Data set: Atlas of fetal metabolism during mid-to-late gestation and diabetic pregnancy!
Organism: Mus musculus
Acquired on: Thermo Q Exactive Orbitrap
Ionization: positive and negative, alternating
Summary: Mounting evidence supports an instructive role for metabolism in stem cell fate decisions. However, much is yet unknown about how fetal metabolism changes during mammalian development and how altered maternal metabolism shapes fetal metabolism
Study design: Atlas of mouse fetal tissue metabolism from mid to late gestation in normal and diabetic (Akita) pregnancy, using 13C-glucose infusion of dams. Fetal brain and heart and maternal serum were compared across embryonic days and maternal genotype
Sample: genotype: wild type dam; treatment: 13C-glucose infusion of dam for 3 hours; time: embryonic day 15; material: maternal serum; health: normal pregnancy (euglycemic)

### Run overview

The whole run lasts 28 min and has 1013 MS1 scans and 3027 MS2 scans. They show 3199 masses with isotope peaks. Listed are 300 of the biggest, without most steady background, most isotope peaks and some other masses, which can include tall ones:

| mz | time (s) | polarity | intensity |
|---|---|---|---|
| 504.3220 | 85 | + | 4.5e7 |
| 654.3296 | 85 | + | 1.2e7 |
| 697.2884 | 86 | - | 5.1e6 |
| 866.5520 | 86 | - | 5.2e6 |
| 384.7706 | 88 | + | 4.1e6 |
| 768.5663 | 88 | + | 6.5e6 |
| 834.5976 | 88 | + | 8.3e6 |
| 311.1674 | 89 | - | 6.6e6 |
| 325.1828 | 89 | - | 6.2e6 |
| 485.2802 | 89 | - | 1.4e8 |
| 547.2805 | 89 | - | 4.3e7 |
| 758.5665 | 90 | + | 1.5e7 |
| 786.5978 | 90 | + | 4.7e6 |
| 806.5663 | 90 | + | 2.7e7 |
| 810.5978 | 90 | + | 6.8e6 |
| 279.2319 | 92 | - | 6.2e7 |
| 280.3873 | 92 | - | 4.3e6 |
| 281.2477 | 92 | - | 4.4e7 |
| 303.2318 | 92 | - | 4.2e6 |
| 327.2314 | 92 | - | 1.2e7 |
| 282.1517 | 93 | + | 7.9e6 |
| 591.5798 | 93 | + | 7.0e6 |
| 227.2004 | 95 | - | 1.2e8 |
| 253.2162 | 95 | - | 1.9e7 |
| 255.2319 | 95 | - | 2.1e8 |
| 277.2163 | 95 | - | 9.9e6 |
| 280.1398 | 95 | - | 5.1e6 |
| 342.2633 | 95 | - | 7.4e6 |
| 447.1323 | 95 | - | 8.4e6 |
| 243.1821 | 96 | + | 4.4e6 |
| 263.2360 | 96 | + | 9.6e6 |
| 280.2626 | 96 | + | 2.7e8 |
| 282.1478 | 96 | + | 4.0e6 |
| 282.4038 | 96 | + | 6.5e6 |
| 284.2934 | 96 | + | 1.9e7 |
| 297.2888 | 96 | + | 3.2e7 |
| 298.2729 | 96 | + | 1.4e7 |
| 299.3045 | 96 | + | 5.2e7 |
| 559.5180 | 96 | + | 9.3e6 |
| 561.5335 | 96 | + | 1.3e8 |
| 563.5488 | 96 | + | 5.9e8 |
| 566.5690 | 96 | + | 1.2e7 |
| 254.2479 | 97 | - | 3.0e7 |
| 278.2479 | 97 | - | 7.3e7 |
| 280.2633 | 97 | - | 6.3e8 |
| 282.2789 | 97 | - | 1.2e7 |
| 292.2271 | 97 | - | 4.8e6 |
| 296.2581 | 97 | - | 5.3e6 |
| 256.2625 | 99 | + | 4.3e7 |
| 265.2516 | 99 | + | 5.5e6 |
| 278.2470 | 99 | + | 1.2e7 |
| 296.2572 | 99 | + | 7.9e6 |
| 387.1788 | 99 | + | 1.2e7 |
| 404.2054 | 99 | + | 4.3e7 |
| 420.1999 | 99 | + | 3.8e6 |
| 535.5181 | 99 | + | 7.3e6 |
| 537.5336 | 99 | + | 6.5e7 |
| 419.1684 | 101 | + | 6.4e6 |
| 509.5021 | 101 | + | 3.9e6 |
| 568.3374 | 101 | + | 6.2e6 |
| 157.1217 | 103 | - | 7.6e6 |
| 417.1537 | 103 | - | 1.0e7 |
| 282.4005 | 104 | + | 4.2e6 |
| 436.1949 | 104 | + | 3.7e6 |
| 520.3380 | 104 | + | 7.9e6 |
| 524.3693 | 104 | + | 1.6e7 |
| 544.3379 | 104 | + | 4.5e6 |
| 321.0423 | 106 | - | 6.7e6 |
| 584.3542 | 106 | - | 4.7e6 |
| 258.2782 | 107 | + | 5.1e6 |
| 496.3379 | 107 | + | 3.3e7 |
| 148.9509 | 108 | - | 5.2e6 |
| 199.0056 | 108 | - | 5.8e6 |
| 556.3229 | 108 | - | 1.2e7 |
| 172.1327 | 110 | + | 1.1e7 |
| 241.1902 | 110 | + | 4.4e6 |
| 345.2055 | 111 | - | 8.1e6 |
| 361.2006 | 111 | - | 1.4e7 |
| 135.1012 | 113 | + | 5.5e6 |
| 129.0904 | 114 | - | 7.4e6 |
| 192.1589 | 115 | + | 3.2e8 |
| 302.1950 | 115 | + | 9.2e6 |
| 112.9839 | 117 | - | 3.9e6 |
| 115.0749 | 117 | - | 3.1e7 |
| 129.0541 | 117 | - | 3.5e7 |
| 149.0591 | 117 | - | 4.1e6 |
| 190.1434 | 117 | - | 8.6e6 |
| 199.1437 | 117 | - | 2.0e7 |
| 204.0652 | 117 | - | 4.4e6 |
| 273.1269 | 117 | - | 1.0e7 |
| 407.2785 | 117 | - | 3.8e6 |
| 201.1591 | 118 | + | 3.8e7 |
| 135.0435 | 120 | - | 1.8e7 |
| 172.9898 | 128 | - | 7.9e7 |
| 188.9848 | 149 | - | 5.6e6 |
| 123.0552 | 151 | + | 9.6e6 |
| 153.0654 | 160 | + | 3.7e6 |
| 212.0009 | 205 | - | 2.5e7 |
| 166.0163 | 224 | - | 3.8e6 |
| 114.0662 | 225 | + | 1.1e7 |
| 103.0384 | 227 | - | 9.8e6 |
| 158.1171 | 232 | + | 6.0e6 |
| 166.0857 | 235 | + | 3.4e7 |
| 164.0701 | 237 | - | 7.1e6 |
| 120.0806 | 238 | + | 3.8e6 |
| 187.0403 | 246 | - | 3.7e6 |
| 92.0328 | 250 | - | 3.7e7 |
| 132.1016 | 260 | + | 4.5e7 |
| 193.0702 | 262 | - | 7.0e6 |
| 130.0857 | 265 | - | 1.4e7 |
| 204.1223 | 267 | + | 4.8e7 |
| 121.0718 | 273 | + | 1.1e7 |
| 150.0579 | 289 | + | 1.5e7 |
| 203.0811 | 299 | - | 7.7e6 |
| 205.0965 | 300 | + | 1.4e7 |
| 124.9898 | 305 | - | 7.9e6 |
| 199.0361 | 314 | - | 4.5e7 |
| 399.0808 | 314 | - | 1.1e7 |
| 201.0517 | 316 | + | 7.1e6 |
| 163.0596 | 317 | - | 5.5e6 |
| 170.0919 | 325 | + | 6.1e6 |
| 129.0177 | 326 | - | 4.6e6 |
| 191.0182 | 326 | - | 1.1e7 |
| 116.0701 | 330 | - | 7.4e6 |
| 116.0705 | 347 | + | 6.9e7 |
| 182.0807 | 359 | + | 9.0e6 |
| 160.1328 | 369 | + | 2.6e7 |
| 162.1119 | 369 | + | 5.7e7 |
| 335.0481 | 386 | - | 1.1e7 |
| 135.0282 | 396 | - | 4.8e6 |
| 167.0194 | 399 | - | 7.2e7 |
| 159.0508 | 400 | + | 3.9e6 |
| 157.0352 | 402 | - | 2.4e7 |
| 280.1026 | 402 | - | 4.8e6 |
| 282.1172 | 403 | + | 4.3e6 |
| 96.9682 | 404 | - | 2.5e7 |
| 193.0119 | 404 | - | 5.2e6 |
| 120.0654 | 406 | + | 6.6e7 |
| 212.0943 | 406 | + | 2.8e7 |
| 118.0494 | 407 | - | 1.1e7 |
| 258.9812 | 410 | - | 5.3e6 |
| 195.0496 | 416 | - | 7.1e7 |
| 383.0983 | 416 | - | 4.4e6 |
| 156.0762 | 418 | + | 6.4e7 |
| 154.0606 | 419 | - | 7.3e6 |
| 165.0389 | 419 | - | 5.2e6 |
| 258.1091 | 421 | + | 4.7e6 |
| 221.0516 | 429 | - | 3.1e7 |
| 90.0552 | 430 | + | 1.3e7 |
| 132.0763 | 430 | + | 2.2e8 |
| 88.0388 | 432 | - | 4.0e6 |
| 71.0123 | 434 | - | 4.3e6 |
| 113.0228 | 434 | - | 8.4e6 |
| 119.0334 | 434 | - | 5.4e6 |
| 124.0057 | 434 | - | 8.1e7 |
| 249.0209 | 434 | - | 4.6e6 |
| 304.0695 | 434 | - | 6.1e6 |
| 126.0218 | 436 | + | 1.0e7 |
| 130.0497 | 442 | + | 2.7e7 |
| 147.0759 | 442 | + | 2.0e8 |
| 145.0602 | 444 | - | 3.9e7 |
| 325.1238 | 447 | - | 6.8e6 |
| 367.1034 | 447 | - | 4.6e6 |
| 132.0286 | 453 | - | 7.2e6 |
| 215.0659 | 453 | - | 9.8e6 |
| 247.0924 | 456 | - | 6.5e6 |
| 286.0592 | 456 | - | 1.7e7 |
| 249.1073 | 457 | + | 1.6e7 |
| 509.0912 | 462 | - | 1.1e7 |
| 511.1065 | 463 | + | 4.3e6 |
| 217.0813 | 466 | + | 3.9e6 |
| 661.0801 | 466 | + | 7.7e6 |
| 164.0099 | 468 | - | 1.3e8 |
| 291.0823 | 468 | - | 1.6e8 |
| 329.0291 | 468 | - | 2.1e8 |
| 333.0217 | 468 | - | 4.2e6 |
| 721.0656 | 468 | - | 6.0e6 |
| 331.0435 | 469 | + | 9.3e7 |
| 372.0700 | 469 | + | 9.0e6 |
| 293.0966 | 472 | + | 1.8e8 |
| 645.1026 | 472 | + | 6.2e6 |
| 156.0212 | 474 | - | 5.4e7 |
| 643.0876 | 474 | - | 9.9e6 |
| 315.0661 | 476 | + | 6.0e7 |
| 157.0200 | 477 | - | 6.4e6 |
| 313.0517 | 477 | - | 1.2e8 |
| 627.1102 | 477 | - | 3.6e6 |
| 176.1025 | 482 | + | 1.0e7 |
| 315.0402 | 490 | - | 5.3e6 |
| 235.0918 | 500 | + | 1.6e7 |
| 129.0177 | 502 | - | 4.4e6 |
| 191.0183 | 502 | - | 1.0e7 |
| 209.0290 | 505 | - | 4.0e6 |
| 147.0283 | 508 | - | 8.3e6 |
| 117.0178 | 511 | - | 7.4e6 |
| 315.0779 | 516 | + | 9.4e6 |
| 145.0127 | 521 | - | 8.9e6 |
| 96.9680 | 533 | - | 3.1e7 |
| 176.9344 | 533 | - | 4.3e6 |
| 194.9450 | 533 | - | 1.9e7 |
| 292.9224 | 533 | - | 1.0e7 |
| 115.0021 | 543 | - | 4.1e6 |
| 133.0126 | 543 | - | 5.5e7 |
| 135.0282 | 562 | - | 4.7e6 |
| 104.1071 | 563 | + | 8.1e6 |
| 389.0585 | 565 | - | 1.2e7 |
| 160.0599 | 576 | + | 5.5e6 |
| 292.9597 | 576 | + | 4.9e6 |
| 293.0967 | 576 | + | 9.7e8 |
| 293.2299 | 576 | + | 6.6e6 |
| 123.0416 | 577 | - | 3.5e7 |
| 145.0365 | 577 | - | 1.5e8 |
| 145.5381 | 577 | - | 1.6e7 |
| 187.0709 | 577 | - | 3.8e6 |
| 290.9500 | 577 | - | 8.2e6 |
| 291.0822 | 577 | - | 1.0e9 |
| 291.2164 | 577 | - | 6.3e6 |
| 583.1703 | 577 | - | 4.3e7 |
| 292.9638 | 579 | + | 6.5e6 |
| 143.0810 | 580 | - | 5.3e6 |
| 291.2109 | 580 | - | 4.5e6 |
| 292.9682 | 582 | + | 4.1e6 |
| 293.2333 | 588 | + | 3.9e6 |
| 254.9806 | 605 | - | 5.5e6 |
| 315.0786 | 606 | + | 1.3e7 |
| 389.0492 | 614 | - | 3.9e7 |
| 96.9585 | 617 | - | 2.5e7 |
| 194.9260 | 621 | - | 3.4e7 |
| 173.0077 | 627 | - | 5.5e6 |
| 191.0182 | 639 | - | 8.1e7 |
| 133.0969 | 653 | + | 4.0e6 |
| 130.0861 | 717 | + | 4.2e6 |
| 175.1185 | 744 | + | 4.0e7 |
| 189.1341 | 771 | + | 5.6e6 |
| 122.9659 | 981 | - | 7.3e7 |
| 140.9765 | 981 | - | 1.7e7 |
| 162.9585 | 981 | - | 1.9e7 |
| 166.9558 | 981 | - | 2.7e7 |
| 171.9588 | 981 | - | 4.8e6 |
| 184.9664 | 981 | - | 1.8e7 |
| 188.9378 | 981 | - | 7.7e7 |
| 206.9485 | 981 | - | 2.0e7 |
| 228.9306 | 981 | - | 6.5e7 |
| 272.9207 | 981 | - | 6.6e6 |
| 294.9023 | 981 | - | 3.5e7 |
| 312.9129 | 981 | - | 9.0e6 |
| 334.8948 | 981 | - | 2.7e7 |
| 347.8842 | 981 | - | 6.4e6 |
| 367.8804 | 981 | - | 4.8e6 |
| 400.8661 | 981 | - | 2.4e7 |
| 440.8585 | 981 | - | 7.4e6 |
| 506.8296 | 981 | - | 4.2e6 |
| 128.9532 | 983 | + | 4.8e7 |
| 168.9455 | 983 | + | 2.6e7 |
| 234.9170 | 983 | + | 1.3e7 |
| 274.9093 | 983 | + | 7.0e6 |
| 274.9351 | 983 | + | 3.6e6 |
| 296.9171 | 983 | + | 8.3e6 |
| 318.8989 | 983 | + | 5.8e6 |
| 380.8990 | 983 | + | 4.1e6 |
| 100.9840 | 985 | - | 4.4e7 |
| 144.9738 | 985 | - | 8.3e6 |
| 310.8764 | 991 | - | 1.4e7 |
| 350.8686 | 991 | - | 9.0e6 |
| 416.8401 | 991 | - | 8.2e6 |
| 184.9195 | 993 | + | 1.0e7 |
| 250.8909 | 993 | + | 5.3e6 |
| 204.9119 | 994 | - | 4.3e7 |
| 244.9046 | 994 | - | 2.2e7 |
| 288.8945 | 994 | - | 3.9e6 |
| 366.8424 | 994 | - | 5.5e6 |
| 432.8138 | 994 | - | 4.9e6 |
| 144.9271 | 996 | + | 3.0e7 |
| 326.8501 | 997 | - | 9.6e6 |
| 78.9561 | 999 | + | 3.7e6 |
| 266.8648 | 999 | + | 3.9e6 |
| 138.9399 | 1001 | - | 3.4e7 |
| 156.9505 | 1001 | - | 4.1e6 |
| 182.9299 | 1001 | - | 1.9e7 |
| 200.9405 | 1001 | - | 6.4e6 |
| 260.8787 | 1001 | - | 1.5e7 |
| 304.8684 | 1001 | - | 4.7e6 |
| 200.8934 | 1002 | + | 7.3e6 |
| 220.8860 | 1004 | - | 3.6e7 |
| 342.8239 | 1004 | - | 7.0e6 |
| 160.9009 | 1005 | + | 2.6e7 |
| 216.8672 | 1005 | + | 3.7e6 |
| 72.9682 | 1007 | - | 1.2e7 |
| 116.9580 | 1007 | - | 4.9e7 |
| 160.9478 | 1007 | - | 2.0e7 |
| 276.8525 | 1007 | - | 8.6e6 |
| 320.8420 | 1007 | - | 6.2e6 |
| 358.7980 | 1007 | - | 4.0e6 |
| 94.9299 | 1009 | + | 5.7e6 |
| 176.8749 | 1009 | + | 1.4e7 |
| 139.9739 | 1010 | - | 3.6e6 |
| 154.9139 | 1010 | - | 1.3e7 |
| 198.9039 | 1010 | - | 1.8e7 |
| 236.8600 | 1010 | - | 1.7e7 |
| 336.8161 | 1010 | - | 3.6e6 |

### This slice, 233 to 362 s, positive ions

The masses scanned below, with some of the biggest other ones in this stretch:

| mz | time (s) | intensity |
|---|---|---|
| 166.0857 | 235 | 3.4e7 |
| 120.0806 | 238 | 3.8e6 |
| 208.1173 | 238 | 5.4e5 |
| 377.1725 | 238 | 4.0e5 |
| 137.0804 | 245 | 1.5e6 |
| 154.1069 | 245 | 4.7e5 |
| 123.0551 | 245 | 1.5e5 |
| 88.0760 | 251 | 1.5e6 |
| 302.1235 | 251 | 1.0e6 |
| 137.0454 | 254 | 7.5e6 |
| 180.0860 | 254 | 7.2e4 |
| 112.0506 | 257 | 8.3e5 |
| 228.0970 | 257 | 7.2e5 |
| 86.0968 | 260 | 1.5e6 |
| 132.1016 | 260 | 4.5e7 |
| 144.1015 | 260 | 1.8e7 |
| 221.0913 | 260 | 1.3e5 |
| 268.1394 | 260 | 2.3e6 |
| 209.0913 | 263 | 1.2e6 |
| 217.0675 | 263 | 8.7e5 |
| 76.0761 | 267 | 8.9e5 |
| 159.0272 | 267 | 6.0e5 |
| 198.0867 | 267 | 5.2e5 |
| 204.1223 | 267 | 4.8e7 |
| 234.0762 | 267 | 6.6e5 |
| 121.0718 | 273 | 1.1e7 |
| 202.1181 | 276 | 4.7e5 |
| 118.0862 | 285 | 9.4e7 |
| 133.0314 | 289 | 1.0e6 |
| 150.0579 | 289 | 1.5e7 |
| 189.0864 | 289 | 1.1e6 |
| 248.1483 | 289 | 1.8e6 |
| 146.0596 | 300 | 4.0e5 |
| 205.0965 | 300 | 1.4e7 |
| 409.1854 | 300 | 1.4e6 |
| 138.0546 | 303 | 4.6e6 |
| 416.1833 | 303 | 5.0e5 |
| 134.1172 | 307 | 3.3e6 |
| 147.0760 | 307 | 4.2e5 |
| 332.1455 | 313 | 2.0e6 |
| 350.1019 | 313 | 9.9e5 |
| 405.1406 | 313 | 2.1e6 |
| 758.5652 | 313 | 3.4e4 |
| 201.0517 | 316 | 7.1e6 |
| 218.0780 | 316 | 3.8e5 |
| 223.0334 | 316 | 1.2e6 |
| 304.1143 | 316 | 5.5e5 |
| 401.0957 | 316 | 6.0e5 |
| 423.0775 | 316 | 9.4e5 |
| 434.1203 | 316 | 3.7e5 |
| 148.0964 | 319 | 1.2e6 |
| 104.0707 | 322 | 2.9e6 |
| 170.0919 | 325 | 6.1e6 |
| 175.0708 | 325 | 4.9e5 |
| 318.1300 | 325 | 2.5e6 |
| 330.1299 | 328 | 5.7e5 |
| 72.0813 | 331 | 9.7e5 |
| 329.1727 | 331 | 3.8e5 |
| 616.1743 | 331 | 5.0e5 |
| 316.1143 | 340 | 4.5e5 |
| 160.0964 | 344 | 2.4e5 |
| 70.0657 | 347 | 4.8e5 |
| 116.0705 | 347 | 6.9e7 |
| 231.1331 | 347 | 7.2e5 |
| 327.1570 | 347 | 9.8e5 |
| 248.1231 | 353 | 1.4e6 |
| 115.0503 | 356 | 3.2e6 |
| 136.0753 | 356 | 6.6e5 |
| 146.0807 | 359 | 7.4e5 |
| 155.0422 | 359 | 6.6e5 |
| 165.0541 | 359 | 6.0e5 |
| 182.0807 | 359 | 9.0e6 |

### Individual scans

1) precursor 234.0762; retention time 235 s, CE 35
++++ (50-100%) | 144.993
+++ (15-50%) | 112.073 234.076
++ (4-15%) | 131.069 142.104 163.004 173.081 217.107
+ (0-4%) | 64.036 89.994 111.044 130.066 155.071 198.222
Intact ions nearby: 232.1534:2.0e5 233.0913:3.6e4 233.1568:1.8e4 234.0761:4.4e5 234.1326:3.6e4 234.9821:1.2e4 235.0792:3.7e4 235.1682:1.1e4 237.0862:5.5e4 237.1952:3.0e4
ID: [M+Na]+ of C7H17NO4S; best candidate, uncertain: C[N+](C)(CCO)CCCS(=O)(=O)[O-]. Confidence 0.58. Class: Organic sulfonic acids and derivatives.
Peaks: m/z 112.073 C4H11NNaO+; m/z 144.993 C3H6NaO3S+; m/z 163.004 C3H8NaO4S+; m/z 234.076 C7H17NNaO4S+ (precursor)
Possible structures for C7H17NO4S [M+Na]+ (probability): C[N+](C)(CCO)CCCS(=O)(=O)[O-] (58%); other (42%)

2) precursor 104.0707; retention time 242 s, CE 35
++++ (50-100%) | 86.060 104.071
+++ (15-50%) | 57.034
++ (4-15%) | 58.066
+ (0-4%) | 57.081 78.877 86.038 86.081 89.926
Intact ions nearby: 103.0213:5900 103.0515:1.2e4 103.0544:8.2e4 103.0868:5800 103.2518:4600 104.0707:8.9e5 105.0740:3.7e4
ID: [M+H]+ of C4H9NO2; a weak lead is 3-aminoisobutanoic acid, CC(CN)C(=O)O or something close to it. Confidence 0.70.
Peaks: m/z 57.034 C3H5O+; m/z 58.066 C3H8N+; m/z 86.060 C4H8NO+; m/z 104.071 C4H10NO2+ (precursor)
Possible structures for C4H9NO2 [M+H]+ (probability): 3-aminoisobutanoic acid, CC(CN)C(=O)O (40%); other (60%)

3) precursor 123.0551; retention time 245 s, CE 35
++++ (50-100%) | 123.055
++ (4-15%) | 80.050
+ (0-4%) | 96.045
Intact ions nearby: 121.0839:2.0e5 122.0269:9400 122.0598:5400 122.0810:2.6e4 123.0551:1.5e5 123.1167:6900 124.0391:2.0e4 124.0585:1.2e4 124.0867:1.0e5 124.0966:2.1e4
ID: [M+H]+ of C6H6N2O; a weak lead is Nicotinamide, NC(=O)c1cccnc1 or something close to it. Confidence 0.62.
Peaks: m/z 80.050 C5H6N+; m/z 96.045 C5H6NO+; m/z 123.055 C6H7N2O+ (precursor)
Possible structures for C6H6N2O [M+H]+ (probability): Nicotinamide, NC(=O)c1cccnc1 (44%); Isonicotinamide, NC(=O)c1ccncc1 (8%); other (48%)

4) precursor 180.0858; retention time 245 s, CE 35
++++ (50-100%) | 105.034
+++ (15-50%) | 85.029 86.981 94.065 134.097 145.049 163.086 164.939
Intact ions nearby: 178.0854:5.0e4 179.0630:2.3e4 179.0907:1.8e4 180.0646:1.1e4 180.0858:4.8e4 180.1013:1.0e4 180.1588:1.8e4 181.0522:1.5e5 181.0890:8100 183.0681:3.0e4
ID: Best ion formula, uncertain: C6H14NO5+. A better scan would help confirm this.

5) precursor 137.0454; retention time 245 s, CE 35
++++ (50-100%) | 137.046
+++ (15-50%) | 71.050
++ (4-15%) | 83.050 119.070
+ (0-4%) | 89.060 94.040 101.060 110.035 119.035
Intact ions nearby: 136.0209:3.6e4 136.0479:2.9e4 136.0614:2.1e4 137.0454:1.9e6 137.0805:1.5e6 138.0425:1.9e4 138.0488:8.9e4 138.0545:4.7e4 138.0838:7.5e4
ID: Composition C5H5N4O+; not identified further.

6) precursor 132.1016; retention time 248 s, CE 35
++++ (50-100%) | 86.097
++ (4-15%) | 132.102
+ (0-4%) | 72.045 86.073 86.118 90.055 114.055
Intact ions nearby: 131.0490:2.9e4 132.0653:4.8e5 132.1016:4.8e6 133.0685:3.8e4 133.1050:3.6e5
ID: Likely formula C6H13NO2 ([M+H]+, ion C6H14NO2+). Confidence 0.70. Class: Carboxylic acids and derivatives.
Peaks: m/z 86.097 C5H12N+; m/z 132.102 C6H14NO2+ (precursor)
Possible structures for C6H13NO2 [M+H]+ (probability): Isoleucine, CCC(C)C(N)C(=O)O (27%); Leucine, CC(C)CC(N)C(=O)O (6%); 3-aminopentan-3-yl formate, CCC(N)(CC)OC=O (3%); other (64%)

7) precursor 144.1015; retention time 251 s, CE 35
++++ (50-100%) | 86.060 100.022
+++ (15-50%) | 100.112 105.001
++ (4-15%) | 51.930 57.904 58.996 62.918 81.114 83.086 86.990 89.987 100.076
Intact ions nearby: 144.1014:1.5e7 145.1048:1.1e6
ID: Composition C7H14NO2+; not identified further. A better scan would help confirm this. Much of the strong signal is not assigned to this ion.

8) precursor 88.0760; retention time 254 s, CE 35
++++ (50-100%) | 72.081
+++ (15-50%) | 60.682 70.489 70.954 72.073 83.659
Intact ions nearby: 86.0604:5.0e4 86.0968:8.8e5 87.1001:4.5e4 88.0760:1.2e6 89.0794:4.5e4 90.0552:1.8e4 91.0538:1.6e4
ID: Composition C4H10NO+; not identified further. A better scan would help confirm this.

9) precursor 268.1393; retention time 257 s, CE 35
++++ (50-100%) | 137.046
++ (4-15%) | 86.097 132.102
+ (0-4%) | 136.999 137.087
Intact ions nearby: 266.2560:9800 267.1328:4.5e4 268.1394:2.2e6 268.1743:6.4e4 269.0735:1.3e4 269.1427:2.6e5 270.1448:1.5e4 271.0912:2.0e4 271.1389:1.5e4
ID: Likely formula C11H17N5O3 ([M+H]+, ion C11H18N5O3+). A better scan would help confirm this. Confidence 0.84.
Peaks: m/z 86.097 C5H12N+; m/z 132.102 C6H14NO2+; m/z 137.046 C5H5N4O+

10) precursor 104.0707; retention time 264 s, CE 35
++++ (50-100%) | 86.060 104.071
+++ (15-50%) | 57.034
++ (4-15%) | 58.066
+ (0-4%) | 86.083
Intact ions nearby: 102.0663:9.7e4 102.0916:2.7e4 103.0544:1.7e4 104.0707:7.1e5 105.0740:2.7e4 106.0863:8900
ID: [M+H]+ of C4H9NO2; a weak lead is 3-aminoisobutanoic acid, CC(CN)C(=O)O or something close to it. Confidence 0.70.
Peaks: m/z 57.034 C3H5O+; m/z 58.066 C3H8N+; m/z 86.060 C4H8NO+; m/z 104.071 C4H10NO2+ (precursor)
Possible structures for C4H9NO2 [M+H]+ (probability): 3-aminoisobutanoic acid, CC(CN)C(=O)O (40%); other (60%)

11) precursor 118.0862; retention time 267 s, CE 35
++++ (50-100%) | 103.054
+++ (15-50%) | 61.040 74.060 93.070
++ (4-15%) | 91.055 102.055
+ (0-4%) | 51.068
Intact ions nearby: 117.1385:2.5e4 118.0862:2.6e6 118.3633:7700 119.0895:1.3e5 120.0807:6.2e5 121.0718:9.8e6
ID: Composition C5H12NO2+; not identified further. A better scan would help confirm this. Much of the strong signal is not assigned to this ion.

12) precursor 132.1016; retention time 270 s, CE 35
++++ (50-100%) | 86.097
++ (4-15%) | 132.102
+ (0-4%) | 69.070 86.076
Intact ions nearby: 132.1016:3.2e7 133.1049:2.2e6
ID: Likely formula C6H13NO2 ([M+H]+, ion C6H14NO2+). Confidence 0.74. Class: Carboxylic acids and derivatives.
Peaks: m/z 86.097 C5H12N+; m/z 132.102 C6H14NO2+ (precursor)
Possible structures for C6H13NO2 [M+H]+ (probability): Leucine, CC(C)CC(N)C(=O)O (32%); Isoleucine, CCC(C)C(N)C(=O)O (10%); 3-aminopentan-3-yl formate, CCC(N)(CC)OC=O (4%); Norleucine, CCCCC(N)C(=O)O (3%); other (51%)

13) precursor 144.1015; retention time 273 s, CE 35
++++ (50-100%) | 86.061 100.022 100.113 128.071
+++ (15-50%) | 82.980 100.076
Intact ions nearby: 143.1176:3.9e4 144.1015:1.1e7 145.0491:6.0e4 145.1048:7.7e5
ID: Composition C7H14NO2+; not identified further. Confidence 0.90.
Peaks: m/z 86.061 C4H8NO+; m/z 100.076 C5H10NO+; m/z 100.113 C6H14N+; m/z 128.071 C6H10NO2+

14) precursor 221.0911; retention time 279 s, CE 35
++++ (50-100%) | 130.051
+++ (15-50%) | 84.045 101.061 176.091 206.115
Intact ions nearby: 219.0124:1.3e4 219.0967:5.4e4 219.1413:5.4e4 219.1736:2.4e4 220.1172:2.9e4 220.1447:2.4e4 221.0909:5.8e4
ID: Best ion formula, uncertain: C11H13N2O3+. A better scan would help confirm this. Confidence 0.77.
Peaks: m/z 84.045 C4H6NO+; m/z 130.051 C5H8NO3+

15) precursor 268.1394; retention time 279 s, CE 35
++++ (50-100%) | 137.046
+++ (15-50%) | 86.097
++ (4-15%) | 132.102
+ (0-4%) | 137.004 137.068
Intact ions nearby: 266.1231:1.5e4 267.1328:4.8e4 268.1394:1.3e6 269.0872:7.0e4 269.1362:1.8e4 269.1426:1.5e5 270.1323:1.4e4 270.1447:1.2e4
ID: Likely formula C11H17N5O3 ([M+H]+, ion C11H18N5O3+). Confidence 0.90.
Peaks: m/z 86.097 C5H12N+; m/z 132.102 C6H14NO2+; m/z 137.046 C5H5N4O+

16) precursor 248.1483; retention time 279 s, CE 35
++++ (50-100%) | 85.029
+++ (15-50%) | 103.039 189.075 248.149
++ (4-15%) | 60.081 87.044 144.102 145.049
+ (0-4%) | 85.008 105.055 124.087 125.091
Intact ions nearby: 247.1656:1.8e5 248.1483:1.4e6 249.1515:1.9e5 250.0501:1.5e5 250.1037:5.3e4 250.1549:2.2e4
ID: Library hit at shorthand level: CAR 4:0;O | C11H21NO5 | [M+H]+.
Peaks: m/z 60.081 C3H10N+; m/z 85.029 C4H5O2+; m/z 103.039 C4H7O3+; m/z 144.102 C7H14NO2+; m/z 189.075 C8H13O5+; m/z 248.149 C11H22NO5+ (precursor)

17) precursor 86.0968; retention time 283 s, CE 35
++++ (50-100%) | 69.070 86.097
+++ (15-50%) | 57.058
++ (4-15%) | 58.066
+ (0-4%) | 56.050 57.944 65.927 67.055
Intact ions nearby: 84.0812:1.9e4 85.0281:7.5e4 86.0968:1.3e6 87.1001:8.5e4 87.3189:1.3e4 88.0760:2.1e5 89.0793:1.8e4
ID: This mass peaks at the same time as that of scan 6, whose fragments include this mass, so it may be a piece broken off in the ion source. Without that clue: Likely formula C5H11N ([M+H]+, ion C5H12N+). Confidence 0.82.
Peaks: m/z 56.050 C3H6N+; m/z 58.066 C3H8N+; m/z 69.070 C5H9+; m/z 86.097 C5H12N+ (precursor)

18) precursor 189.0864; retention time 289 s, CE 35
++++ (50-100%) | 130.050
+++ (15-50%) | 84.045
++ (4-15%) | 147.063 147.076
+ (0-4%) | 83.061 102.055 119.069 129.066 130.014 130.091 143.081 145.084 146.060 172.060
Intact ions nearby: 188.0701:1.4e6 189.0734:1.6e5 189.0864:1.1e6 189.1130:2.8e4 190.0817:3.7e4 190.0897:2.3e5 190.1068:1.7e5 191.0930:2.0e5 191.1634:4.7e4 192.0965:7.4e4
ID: [M+H]+ of Aceglutamide (C7H12N2O4); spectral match. CC(=O)NC(CCC(N)=O)C(=O)O.
Peaks: m/z 83.061 C4H7N2+; m/z 84.045 C4H6NO+; m/z 102.055 C4H8NO2+; m/z 129.066 C5H9N2O2+; m/z 130.050 C5H8NO3+; m/z 143.081 C6H11N2O2+; m/z 147.076 C5H11N2O3+; m/z 172.060 C7H10NO4+

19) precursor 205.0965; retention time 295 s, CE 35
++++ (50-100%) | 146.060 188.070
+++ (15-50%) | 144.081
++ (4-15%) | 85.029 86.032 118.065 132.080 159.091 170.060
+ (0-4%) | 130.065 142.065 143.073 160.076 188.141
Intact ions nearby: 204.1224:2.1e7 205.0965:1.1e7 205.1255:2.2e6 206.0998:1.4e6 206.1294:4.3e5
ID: [M+H]+ of Tryptophan (C11H12N2O2); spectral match. NC(Cc1c[nH]c2ccccc12)C(=O)O Could also be O=C(O)CNCc1c[nH]c2ccccc12.
Peaks: m/z 118.065 C8H8N+; m/z 130.065 C9H8N+; m/z 132.080 C9H10N+; m/z 142.065 C10H8N+; m/z 144.081 C10H10N+; m/z 146.060 C9H8NO+; m/z 159.091 C10H11N2+; m/z 160.076 C10H10NO+; m/z 170.060 C11H8NO+; m/z 188.070 C11H10NO2+

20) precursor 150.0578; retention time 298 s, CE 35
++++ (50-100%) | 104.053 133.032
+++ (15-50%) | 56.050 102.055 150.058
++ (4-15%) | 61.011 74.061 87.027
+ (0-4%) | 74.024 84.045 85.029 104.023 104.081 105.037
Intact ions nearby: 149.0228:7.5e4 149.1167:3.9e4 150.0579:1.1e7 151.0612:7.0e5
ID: C5H11NO2S, seen as [M+H]+. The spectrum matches Methionine, CSCCC(N)C(=O)O (MSI level 2).
Peaks: m/z 56.050 C3H6N+; m/z 61.011 C2H5S+; m/z 74.024 C2H4NO2+; m/z 74.061 C3H8NO+; m/z 84.045 C4H6NO+; m/z 85.029 C4H5O2+; m/z 87.027 C4H7S+; m/z 102.055 C4H8NO2+; m/z 104.053 C4H10NS+; m/z 105.037 C4H9OS+; m/z 133.032 C5H9O2S+; m/z 150.058 C5H12NO2S+ (precursor)

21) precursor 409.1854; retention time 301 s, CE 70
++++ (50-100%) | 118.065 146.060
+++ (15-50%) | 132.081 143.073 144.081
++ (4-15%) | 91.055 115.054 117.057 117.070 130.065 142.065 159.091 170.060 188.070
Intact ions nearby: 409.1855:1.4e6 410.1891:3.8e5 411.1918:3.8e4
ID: Appears at about the same time as scan 19, and together they fit one molecule, C11H12N2O2, as [M+H]+ there and [2M+H]+ here. The ion is then C22H25N4O4+.
Peaks: m/z 91.055 C7H7+; m/z 115.054 C9H7+; m/z 117.070 C9H9+; m/z 118.065 C8H8N+; m/z 130.065 C9H8N+; m/z 132.081 C9H10N+; m/z 142.065 C10H8N+; m/z 143.073 C10H9N+•; m/z 144.081 C10H10N+; m/z 146.060 C9H8NO+; m/z 159.091 C10H11N2+; m/z 170.060 C11H8NO+; m/z 188.070 C11H10NO2+

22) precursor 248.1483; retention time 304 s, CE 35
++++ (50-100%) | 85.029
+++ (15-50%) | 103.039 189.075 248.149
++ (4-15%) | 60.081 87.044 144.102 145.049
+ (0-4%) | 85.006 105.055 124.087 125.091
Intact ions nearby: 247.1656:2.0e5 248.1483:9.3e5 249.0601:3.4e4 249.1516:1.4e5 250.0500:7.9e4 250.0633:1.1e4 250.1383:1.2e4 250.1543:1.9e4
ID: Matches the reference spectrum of CAR 4:0;O: C11H21NO5, ion [M+H]+.
Peaks: m/z 60.081 C3H10N+; m/z 85.029 C4H5O2+; m/z 103.039 C4H7O3+; m/z 144.102 C7H14NO2+; m/z 189.075 C8H13O5+; m/z 248.149 C11H22NO5+ (precursor)

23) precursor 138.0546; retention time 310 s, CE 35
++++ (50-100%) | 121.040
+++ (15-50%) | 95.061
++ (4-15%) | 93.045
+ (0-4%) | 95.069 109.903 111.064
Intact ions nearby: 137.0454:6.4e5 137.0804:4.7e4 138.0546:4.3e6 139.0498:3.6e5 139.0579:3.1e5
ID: Best ion formula, uncertain: C7H8NO2+. A better scan would help confirm this. Much of the strong signal is not assigned to this ion.

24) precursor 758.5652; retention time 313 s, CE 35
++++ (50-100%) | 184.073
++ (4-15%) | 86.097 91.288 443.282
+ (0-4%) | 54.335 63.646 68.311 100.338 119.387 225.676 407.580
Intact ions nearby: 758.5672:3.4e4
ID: Likely formula C42H80NO8P ([M+H]+, ion C42H81NO8P+). Confidence 0.93.
Peaks: m/z 86.097 C5H12N+; m/z 184.073 C5H15NO4P+

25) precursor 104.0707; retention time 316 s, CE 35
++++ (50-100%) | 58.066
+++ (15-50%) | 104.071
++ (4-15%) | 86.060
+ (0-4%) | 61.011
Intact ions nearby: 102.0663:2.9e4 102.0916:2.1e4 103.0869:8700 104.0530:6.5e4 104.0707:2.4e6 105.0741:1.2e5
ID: Likely formula C4H9NO2 ([M+H]+, ion C4H10NO2+). Confidence 0.97.
Peaks: m/z 58.066 C3H8N+; m/z 86.060 C4H8NO+; m/z 104.071 C4H10NO2+ (precursor)
Possible structures for C4H9NO2 [M+H]+ (probability): 2-aminobutyric acid, CCC(N)C(=O)O (8%); 3-aminoisobutanoic acid, CC(CN)C(=O)O (5%); N-Methyl-alanine, CNC(C)C(=O)O (4%); other (83%)

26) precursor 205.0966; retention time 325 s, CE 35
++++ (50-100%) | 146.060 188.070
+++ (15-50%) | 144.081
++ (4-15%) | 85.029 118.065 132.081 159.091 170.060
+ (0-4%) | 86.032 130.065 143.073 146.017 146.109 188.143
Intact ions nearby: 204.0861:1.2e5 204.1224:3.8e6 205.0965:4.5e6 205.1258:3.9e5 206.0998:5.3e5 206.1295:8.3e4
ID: Level 2: Tryptophan | C11H12N2O2 | [M+H]+ | NC(Cc1c[nH]c2ccccc12)C(=O)O Ambiguous: O=C(O)CNCc1c[nH]c2ccccc12 fits too.
Peaks: m/z 118.065 C8H8N+; m/z 130.065 C9H8N+; m/z 132.081 C9H10N+; m/z 144.081 C10H10N+; m/z 146.060 C9H8NO+; m/z 159.091 C10H11N2+; m/z 170.060 C11H8NO+; m/z 188.070 C11H10NO2+

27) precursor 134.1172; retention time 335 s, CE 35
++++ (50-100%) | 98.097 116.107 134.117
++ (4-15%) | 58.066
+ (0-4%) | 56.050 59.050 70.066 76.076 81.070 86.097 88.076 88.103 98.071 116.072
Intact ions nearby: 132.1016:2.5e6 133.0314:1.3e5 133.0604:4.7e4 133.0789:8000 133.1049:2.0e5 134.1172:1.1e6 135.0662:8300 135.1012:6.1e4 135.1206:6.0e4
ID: Neutral formula C6H15NO2 ([M+H]+); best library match Diisopropanolamine, SMILES CC(O)CNCC(C)O.
Peaks: m/z 56.050 C3H6N+; m/z 58.066 C3H8N+; m/z 59.050 C3H7O+; m/z 70.066 C4H8N+; m/z 81.070 C6H9+; m/z 98.097 C6H12N+; m/z 116.107 C6H14NO+; m/z 134.117 C6H16NO2+ (precursor)

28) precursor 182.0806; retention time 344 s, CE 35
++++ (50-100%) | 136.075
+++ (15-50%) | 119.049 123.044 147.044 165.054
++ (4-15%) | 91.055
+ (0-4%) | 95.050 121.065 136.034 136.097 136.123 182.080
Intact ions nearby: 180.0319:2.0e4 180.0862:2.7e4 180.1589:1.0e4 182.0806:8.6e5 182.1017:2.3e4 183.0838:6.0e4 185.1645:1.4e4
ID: [M+H]+, C9H11NO3, NC(Cc1ccc(O)cc1)C(=O)O, Tyrosine [level 2].
Peaks: m/z 91.055 C7H7+; m/z 95.050 C6H7O+; m/z 119.049 C8H7O+; m/z 121.065 C8H9O+; m/z 123.044 C7H7O2+; m/z 136.075 C8H10NO+; m/z 147.044 C9H7O2+; m/z 165.054 C9H9O3+; m/z 182.080 C9H12NO3+ (precursor)

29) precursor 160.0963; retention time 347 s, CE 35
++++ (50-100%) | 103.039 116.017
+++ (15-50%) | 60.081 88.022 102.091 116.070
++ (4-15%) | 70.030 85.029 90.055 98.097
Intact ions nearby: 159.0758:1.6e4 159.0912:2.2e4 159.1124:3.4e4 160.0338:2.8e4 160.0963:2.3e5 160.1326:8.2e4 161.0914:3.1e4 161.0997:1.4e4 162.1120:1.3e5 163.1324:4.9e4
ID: Composition C7H14NO3+; not identified further. Confidence 0.99.
Peaks: m/z 60.081 C3H10N+; m/z 70.030 C3H4NO+; m/z 85.029 C4H5O2+; m/z 90.055 C3H8NO2+; m/z 98.097 C6H12N+; m/z 102.091 C5H12NO+; m/z 103.039 C4H7O3+; m/z 116.070 C5H10NO2+

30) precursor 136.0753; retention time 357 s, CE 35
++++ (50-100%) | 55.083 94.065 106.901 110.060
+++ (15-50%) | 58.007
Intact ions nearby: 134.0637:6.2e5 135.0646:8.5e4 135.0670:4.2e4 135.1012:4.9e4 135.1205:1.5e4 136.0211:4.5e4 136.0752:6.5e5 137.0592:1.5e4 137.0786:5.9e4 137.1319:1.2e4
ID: This mass peaks at the same time as that of scan 28, which has this ion among its fragments, so it may be a piece formed before the scan. Going by this scan only: Composition C8H10NO+; not identified further. Confidence 1.00.
Peaks: m/z 94.065 C6H8N+; m/z 110.060 C6H8NO+

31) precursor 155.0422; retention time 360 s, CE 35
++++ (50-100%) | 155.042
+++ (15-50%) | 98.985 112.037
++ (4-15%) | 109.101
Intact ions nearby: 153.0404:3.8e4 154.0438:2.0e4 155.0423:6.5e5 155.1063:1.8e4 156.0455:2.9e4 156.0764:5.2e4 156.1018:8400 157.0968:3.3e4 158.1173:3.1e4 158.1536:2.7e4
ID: Likely formula C4H8N2O3 ([M+Na]+, ion C4H8N2NaO3+). Confidence 0.97.
Peaks: m/z 112.037 C3H7NNaO2+; m/z 155.042 C4H8N2NaO3+ (precursor)
Possible structures for C4H8N2O3 [M+Na]+ (probability): 2-(carbamoylamino)propanoic acid, CC(NC(N)=O)C(=O)O (11%); N-Carbamoylsarcosine, CN(CC(=O)O)C(N)=O (5%); other (84%)

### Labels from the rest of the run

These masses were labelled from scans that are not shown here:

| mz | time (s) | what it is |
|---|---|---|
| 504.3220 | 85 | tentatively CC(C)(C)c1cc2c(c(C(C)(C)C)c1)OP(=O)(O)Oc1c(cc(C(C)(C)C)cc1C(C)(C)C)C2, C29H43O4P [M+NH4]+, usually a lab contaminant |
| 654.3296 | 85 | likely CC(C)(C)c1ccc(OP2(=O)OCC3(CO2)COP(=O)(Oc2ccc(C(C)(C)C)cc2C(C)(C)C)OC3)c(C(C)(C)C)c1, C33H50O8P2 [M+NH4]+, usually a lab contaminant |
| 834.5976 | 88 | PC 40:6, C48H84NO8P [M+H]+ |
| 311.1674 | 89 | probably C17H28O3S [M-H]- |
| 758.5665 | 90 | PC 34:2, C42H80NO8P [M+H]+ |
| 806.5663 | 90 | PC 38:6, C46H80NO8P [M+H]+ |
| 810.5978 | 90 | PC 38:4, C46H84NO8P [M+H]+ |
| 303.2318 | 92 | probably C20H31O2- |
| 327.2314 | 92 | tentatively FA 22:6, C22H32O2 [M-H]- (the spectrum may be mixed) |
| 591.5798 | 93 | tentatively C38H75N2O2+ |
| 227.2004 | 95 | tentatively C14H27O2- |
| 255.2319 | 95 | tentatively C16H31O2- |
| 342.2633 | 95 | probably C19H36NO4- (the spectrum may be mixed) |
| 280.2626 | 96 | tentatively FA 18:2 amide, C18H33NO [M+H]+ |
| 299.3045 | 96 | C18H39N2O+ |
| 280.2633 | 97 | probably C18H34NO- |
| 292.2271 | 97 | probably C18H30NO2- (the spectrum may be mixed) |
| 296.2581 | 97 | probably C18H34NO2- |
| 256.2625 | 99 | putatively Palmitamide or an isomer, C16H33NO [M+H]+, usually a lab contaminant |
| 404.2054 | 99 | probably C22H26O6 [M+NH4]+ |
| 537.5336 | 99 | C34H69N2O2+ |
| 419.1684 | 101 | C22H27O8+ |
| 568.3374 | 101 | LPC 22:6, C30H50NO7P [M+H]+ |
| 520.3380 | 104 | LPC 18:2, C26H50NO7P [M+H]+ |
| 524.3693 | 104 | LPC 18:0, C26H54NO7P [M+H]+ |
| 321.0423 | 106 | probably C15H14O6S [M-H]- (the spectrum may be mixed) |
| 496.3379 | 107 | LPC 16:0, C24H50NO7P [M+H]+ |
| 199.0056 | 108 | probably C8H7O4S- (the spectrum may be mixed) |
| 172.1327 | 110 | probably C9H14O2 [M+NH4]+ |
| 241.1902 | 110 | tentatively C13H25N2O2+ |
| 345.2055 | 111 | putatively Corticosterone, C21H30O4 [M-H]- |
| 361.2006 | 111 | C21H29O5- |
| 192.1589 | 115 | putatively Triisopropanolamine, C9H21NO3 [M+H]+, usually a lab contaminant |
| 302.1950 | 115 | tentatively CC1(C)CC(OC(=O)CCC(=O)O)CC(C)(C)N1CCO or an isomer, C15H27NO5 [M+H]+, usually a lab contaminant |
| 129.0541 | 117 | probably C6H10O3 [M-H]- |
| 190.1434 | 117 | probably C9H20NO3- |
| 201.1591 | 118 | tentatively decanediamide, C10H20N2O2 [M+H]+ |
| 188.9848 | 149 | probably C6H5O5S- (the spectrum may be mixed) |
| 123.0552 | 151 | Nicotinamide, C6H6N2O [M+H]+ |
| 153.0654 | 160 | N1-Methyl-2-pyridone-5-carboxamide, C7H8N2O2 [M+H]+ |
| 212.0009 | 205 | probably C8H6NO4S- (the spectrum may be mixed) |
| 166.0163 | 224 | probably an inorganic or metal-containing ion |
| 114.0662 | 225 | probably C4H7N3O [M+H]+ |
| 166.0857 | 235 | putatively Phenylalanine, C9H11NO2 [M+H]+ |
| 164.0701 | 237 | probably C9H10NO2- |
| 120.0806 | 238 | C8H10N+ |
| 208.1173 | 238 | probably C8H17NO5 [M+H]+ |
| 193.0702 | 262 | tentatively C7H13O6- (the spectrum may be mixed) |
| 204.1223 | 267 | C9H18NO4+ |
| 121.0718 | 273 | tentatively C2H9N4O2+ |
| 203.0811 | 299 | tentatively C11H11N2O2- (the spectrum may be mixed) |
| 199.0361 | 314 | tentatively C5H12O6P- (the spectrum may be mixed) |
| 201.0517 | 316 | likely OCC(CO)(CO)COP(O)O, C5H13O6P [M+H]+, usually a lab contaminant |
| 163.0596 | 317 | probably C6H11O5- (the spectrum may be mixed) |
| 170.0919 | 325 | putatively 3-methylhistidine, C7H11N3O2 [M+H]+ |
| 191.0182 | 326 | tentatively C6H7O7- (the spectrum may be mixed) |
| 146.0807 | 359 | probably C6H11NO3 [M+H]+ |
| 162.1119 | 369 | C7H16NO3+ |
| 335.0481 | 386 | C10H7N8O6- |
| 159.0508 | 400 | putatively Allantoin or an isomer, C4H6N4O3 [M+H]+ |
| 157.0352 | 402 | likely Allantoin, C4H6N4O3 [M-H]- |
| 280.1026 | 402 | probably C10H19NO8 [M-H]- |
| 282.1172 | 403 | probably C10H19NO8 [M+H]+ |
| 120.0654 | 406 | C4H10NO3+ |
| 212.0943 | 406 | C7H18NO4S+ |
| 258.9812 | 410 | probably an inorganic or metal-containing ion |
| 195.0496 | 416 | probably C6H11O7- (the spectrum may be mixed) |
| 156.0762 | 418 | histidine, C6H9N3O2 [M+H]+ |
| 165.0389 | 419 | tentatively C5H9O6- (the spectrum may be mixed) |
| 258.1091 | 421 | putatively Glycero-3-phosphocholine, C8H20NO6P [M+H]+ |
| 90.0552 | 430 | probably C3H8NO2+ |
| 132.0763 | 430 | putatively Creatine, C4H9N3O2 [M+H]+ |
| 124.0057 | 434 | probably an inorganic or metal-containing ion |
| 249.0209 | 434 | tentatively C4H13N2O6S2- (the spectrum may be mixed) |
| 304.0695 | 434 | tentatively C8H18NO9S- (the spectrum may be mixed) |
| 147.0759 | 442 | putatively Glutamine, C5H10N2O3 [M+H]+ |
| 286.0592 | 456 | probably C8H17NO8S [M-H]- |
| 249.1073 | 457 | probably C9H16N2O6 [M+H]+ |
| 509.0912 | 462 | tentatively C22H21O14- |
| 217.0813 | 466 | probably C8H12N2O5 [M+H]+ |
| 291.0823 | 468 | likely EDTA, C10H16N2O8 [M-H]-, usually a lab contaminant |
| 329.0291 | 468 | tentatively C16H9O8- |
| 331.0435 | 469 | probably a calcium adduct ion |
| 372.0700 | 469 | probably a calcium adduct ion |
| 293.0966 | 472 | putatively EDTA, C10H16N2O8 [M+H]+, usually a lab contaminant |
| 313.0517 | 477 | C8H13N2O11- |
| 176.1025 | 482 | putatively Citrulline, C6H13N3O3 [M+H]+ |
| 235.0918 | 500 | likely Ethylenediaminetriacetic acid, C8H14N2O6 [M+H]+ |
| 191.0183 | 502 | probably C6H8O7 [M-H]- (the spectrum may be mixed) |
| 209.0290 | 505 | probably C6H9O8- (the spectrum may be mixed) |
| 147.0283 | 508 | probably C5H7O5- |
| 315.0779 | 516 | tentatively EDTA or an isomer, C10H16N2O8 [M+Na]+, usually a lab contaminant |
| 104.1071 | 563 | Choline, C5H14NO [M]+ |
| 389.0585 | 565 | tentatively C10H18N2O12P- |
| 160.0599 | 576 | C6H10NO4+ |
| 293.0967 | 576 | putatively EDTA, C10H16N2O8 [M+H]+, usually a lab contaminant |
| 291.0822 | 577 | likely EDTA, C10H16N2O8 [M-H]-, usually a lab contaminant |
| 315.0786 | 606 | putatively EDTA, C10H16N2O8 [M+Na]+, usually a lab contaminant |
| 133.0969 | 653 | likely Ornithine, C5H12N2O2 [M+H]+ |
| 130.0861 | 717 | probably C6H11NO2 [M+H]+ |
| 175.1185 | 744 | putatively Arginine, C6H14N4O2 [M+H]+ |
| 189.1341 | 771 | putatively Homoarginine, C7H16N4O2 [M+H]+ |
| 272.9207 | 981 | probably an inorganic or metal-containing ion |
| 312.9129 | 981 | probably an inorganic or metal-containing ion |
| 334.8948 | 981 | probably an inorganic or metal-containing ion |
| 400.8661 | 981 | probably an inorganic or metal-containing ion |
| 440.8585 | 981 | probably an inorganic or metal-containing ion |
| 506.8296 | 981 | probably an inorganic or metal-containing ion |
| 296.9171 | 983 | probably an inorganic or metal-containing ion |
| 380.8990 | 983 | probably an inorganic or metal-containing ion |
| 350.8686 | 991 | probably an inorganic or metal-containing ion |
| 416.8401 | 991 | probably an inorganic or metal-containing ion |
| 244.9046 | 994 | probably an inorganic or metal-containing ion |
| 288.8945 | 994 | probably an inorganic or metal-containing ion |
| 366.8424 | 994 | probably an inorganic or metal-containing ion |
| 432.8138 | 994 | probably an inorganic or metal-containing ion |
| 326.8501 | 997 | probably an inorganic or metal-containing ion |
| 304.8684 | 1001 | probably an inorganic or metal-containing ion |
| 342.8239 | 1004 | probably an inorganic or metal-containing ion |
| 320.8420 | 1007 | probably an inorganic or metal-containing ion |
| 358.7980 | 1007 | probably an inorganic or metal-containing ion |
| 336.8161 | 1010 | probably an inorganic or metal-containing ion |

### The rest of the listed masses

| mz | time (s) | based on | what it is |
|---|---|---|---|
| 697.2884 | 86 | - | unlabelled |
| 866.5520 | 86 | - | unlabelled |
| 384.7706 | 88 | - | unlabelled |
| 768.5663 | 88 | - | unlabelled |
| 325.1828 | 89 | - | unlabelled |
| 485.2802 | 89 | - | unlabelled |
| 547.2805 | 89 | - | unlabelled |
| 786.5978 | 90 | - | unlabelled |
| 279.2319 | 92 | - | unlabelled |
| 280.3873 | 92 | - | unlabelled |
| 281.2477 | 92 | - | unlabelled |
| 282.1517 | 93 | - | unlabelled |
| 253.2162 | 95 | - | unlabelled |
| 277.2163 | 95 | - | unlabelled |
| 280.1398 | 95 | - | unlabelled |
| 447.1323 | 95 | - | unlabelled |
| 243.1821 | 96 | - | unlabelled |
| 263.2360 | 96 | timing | probably [M+H-NH3]+ of the molecule that gives 280.2626 (tentatively FA 18:2 amide) |
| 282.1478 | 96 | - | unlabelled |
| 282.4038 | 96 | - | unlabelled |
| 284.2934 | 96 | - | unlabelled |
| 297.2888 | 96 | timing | probably [M+NH4]+ of the molecule that gives 280.2626 (tentatively FA 18:2 amide) |
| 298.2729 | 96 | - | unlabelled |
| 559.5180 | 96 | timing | probably [2M+H]+ of the molecule that gives 280.2626 (tentatively FA 18:2 amide) |
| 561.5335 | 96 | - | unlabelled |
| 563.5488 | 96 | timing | probably [2M+H]+ of the molecule that gives 299.3045 (C18H35NO) |
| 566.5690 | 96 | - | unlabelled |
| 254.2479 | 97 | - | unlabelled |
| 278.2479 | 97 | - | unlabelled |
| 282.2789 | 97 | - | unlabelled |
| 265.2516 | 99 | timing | probably [M+H-NH3]+ of the molecule that gives 299.3045 (C18H35NO) |
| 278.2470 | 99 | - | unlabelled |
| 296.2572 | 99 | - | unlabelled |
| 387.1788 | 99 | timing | probably [M+H]+ of the molecule that gives 404.2054 (C22H26O6) |
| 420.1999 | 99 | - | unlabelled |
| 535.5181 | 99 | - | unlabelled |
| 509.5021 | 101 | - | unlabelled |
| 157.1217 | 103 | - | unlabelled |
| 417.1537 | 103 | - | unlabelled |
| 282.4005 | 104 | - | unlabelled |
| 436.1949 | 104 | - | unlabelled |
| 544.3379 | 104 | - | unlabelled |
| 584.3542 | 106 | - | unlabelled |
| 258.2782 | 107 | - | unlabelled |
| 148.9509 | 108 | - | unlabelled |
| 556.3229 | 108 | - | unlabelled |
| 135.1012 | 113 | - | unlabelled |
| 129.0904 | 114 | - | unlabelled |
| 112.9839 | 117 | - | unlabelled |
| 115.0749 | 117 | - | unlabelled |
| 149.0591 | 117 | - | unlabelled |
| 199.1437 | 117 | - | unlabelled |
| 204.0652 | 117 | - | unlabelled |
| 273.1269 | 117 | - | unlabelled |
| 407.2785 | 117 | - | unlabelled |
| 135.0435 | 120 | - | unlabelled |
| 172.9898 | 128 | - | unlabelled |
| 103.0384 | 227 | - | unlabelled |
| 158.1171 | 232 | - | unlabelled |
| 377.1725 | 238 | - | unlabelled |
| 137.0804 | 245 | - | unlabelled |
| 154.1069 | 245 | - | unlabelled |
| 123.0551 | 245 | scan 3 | tentatively Nicotinamide or an isomer, C6H6N2O [M+H]+ |
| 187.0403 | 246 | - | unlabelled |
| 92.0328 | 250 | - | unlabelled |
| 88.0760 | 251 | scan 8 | probably C4H10NO+ |
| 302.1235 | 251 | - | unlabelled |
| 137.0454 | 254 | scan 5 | probably C5H5N4O+ |
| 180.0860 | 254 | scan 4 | tentatively C6H14NO5+ |
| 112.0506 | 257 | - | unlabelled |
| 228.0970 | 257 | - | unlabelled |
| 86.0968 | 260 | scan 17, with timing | C5H12N+, probably an in-source fragment of the molecule that gives 132.1016 (C6H13NO2) |
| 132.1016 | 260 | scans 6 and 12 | probably C6H13NO2 [M+H]+ |
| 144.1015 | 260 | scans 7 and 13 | probably C7H14NO2+ (the spectrum may be mixed) |
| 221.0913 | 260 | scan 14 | tentatively C11H13N2O3+ |
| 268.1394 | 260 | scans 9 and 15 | probably C11H17N5O3 [M+H]+ |
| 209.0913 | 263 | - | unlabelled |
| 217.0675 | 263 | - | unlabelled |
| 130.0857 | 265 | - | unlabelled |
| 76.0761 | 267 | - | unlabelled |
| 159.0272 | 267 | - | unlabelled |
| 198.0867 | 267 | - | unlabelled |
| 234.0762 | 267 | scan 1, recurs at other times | tentatively C[N+](C)(CCO)CCCS(=O)(=O)[O-], C7H17NO4S [M+Na]+, usually a lab contaminant (perhaps background, or a peak's tail) |
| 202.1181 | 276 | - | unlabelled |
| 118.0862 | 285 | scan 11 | probably C5H12NO2+ (the spectrum may be mixed) |
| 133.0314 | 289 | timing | probably [M+H-NH3]+ of the molecule that gives 150.0579 (putatively Methionine) |
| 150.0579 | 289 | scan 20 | putatively Methionine, C5H11NO2S [M+H]+ |
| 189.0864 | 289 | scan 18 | putatively Aceglutamide, C7H12N2O4 [M+H]+ |
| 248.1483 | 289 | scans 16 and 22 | putatively CAR 4:0;O, C11H21NO5 [M+H]+ |
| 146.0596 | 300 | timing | probably an in-source fragment of the molecule that gives 205.0965 (putatively Tryptophan or an isomer) |
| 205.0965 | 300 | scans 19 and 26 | putatively Tryptophan or an isomer, C11H12N2O2 [M+H]+ |
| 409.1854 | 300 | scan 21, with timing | probably [2M+H]+ of the molecule that gives 205.0965 (putatively Tryptophan or an isomer) |
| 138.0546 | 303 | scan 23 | tentatively C7H8NO2+ (the spectrum may be mixed) |
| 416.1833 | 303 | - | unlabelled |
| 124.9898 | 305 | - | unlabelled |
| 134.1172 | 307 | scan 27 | putatively Diisopropanolamine, C6H15NO2 [M+H]+, usually a lab contaminant |
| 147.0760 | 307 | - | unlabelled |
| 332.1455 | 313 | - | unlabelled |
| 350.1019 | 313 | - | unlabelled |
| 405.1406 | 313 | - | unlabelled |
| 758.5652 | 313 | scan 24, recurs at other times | probably C42H80NO8P [M+H]+ (perhaps background, or a peak's tail) |
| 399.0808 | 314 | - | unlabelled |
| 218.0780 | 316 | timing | probably [M+NH4]+ of the molecule that gives 201.0517 (likely OCC(CO)(CO)COP(O)O), usually a lab contaminant |
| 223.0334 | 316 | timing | probably [M+Na]+ of the molecule that gives 201.0517 (likely OCC(CO)(CO)COP(O)O), usually a lab contaminant |
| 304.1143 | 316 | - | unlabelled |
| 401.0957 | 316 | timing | probably [2M+H]+ of the molecule that gives 201.0517 (likely OCC(CO)(CO)COP(O)O), usually a lab contaminant |
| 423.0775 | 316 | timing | probably [2M+Na]+ of the molecule that gives 201.0517 (likely OCC(CO)(CO)COP(O)O), usually a lab contaminant |
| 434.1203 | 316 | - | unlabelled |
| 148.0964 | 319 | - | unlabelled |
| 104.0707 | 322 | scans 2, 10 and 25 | tentatively 3-aminoisobutanoic acid or an isomer, C4H9NO2 [M+H]+ |
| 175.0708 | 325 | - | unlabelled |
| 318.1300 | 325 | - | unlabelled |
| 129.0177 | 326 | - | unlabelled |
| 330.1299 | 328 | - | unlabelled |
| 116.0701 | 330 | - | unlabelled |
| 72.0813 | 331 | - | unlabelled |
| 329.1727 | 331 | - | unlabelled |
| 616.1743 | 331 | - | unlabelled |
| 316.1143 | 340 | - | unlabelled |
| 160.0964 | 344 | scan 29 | C7H14NO3+ |
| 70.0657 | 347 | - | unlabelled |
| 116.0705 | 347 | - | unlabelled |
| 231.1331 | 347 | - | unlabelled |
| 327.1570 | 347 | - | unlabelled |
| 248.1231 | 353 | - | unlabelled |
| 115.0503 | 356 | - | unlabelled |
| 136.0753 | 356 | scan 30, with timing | C8H10NO+, probably an in-source fragment of the molecule that gives 182.0807 (putatively Tyrosine) |
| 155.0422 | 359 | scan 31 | probably C4H8N2O3 [M+Na]+ |
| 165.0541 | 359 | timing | probably [M+H-NH3]+ of the molecule that gives 182.0807 (putatively Tyrosine) |
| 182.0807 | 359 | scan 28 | putatively Tyrosine, C9H11NO3 [M+H]+ |
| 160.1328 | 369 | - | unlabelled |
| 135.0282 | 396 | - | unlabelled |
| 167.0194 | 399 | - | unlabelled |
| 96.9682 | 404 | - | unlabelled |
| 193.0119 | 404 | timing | probably [M+Cl]- of the molecule that gives 157.0352 (likely Allantoin) |
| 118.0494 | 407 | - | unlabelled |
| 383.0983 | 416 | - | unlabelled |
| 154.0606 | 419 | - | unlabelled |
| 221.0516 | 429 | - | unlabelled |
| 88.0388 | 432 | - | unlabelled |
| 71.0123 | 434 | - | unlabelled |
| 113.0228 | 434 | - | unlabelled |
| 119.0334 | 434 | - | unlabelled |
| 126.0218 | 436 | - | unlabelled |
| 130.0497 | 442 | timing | probably [M+H-NH3]+ of the molecule that gives 147.0759 (putatively Glutamine) |
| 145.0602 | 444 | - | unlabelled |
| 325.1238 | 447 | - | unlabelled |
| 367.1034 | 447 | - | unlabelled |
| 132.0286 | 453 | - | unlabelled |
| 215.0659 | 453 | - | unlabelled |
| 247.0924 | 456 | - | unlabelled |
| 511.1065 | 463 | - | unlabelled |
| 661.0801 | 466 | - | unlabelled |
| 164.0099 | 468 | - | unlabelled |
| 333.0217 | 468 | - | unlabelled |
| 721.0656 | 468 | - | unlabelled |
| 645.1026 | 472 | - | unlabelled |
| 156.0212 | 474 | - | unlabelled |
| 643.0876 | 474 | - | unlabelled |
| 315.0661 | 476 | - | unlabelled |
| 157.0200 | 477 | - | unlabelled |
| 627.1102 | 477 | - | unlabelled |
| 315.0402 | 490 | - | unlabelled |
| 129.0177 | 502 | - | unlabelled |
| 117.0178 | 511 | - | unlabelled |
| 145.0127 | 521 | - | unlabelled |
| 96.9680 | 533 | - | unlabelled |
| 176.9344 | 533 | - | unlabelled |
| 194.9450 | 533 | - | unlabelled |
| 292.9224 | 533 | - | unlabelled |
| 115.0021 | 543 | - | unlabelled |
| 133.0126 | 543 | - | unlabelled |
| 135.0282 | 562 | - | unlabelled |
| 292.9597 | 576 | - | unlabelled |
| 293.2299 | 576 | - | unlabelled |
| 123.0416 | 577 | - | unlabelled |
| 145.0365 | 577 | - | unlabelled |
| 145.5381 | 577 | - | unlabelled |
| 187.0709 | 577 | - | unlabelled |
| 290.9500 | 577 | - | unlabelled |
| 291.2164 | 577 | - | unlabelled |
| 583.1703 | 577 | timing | probably [2M-H]- of the molecule that gives 291.0822 (likely EDTA), usually a lab contaminant |
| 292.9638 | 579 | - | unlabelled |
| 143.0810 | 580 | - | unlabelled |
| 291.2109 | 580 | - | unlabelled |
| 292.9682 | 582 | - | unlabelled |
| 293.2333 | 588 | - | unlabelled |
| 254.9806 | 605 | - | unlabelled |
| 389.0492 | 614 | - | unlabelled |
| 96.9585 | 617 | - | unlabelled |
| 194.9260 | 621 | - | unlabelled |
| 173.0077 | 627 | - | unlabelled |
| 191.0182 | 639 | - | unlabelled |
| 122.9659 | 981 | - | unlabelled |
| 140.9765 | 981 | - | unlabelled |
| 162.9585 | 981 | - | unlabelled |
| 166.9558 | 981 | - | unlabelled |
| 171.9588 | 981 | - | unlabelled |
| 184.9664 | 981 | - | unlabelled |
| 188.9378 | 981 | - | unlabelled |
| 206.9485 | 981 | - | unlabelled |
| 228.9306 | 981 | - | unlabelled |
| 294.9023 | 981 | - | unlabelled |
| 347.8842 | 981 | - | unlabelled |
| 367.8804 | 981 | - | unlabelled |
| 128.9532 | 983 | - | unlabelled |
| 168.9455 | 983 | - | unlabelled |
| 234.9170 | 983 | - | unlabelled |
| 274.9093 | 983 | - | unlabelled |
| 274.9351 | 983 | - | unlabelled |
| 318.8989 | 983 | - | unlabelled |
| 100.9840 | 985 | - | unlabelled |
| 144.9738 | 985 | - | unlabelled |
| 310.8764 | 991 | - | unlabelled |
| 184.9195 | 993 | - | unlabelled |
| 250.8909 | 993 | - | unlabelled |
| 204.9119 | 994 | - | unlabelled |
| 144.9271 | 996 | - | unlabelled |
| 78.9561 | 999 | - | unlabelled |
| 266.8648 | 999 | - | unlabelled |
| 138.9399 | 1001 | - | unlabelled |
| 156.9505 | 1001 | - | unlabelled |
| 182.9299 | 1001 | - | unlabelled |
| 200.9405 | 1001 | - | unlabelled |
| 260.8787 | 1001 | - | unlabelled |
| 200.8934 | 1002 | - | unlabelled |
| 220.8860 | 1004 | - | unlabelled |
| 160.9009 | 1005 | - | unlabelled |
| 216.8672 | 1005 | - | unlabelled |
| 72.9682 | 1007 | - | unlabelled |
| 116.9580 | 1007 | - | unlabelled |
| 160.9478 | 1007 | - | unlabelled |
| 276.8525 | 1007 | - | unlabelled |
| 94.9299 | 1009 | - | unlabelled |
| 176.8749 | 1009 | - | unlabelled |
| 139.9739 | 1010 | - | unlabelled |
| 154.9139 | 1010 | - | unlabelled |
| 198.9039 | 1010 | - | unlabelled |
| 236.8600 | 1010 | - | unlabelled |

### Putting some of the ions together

- At 96 s, 4 masses probably come from one molecule, tentatively FA 18:2 amide (C18H33NO): 280.2626 [M+H]+, 297.2888 [M+NH4]+, 559.5180 [2M+H]+ and 263.2360 [M+H-NH3]+.
- At 96 s, 3 masses probably come from one molecule, C18H35NO: 299.3045 [M+NH4]+, 563.5488 [2M+H]+ and 265.2516 [M+H-NH3]+.
- At 99 s, 2 masses probably come from one molecule, C22H26O6: 404.2054 [M+NH4]+ and 387.1788 [M+H]+.
- At 260 s, 2 masses probably come from one molecule, C6H13NO2: 132.1016 [M+H]+ and 86.0968 fragment.
- At 289 s, 2 masses probably come from one molecule, putatively Methionine (C5H11NO2S): 150.0579 [M+H]+ and 133.0314 [M+H-NH3]+.
- At 300 s, 3 masses probably come from one molecule, putatively Tryptophan or an isomer (C11H12N2O2): 205.0965 [M+H]+, 409.1854 [2M+H]+ and 146.0596 fragment.
- At 316 s, 5 masses probably come from one molecule, likely OCC(CO)(CO)COP(O)O (C5H13O6P), usually a lab contaminant: 201.0517 [M+H]+, 223.0334 [M+Na]+, 218.0780 [M+NH4]+, 401.0957 [2M+H]+ and 423.0775 [2M+Na]+.
- At 359 s, 3 masses probably come from one molecule, putatively Tyrosine (C9H11NO3): 182.0807 [M+H]+, 165.0541 [M+H-NH3]+ and 136.0753 fragment.
- At 402 s, 2 masses probably come from one molecule, likely Allantoin (C4H6N4O3): 157.0352 [M-H]- and 193.0119 [M+Cl]-.
- At 442 s, 2 masses probably come from one molecule, putatively Glutamine (C5H10N2O3): 147.0759 [M+H]+ and 130.0497 [M+H-NH3]+.
- At 577 s, 2 masses probably come from one molecule, likely EDTA (C10H16N2O8), usually a lab contaminant: 291.0822 [M-H]- and 583.1703 [2M-H]-.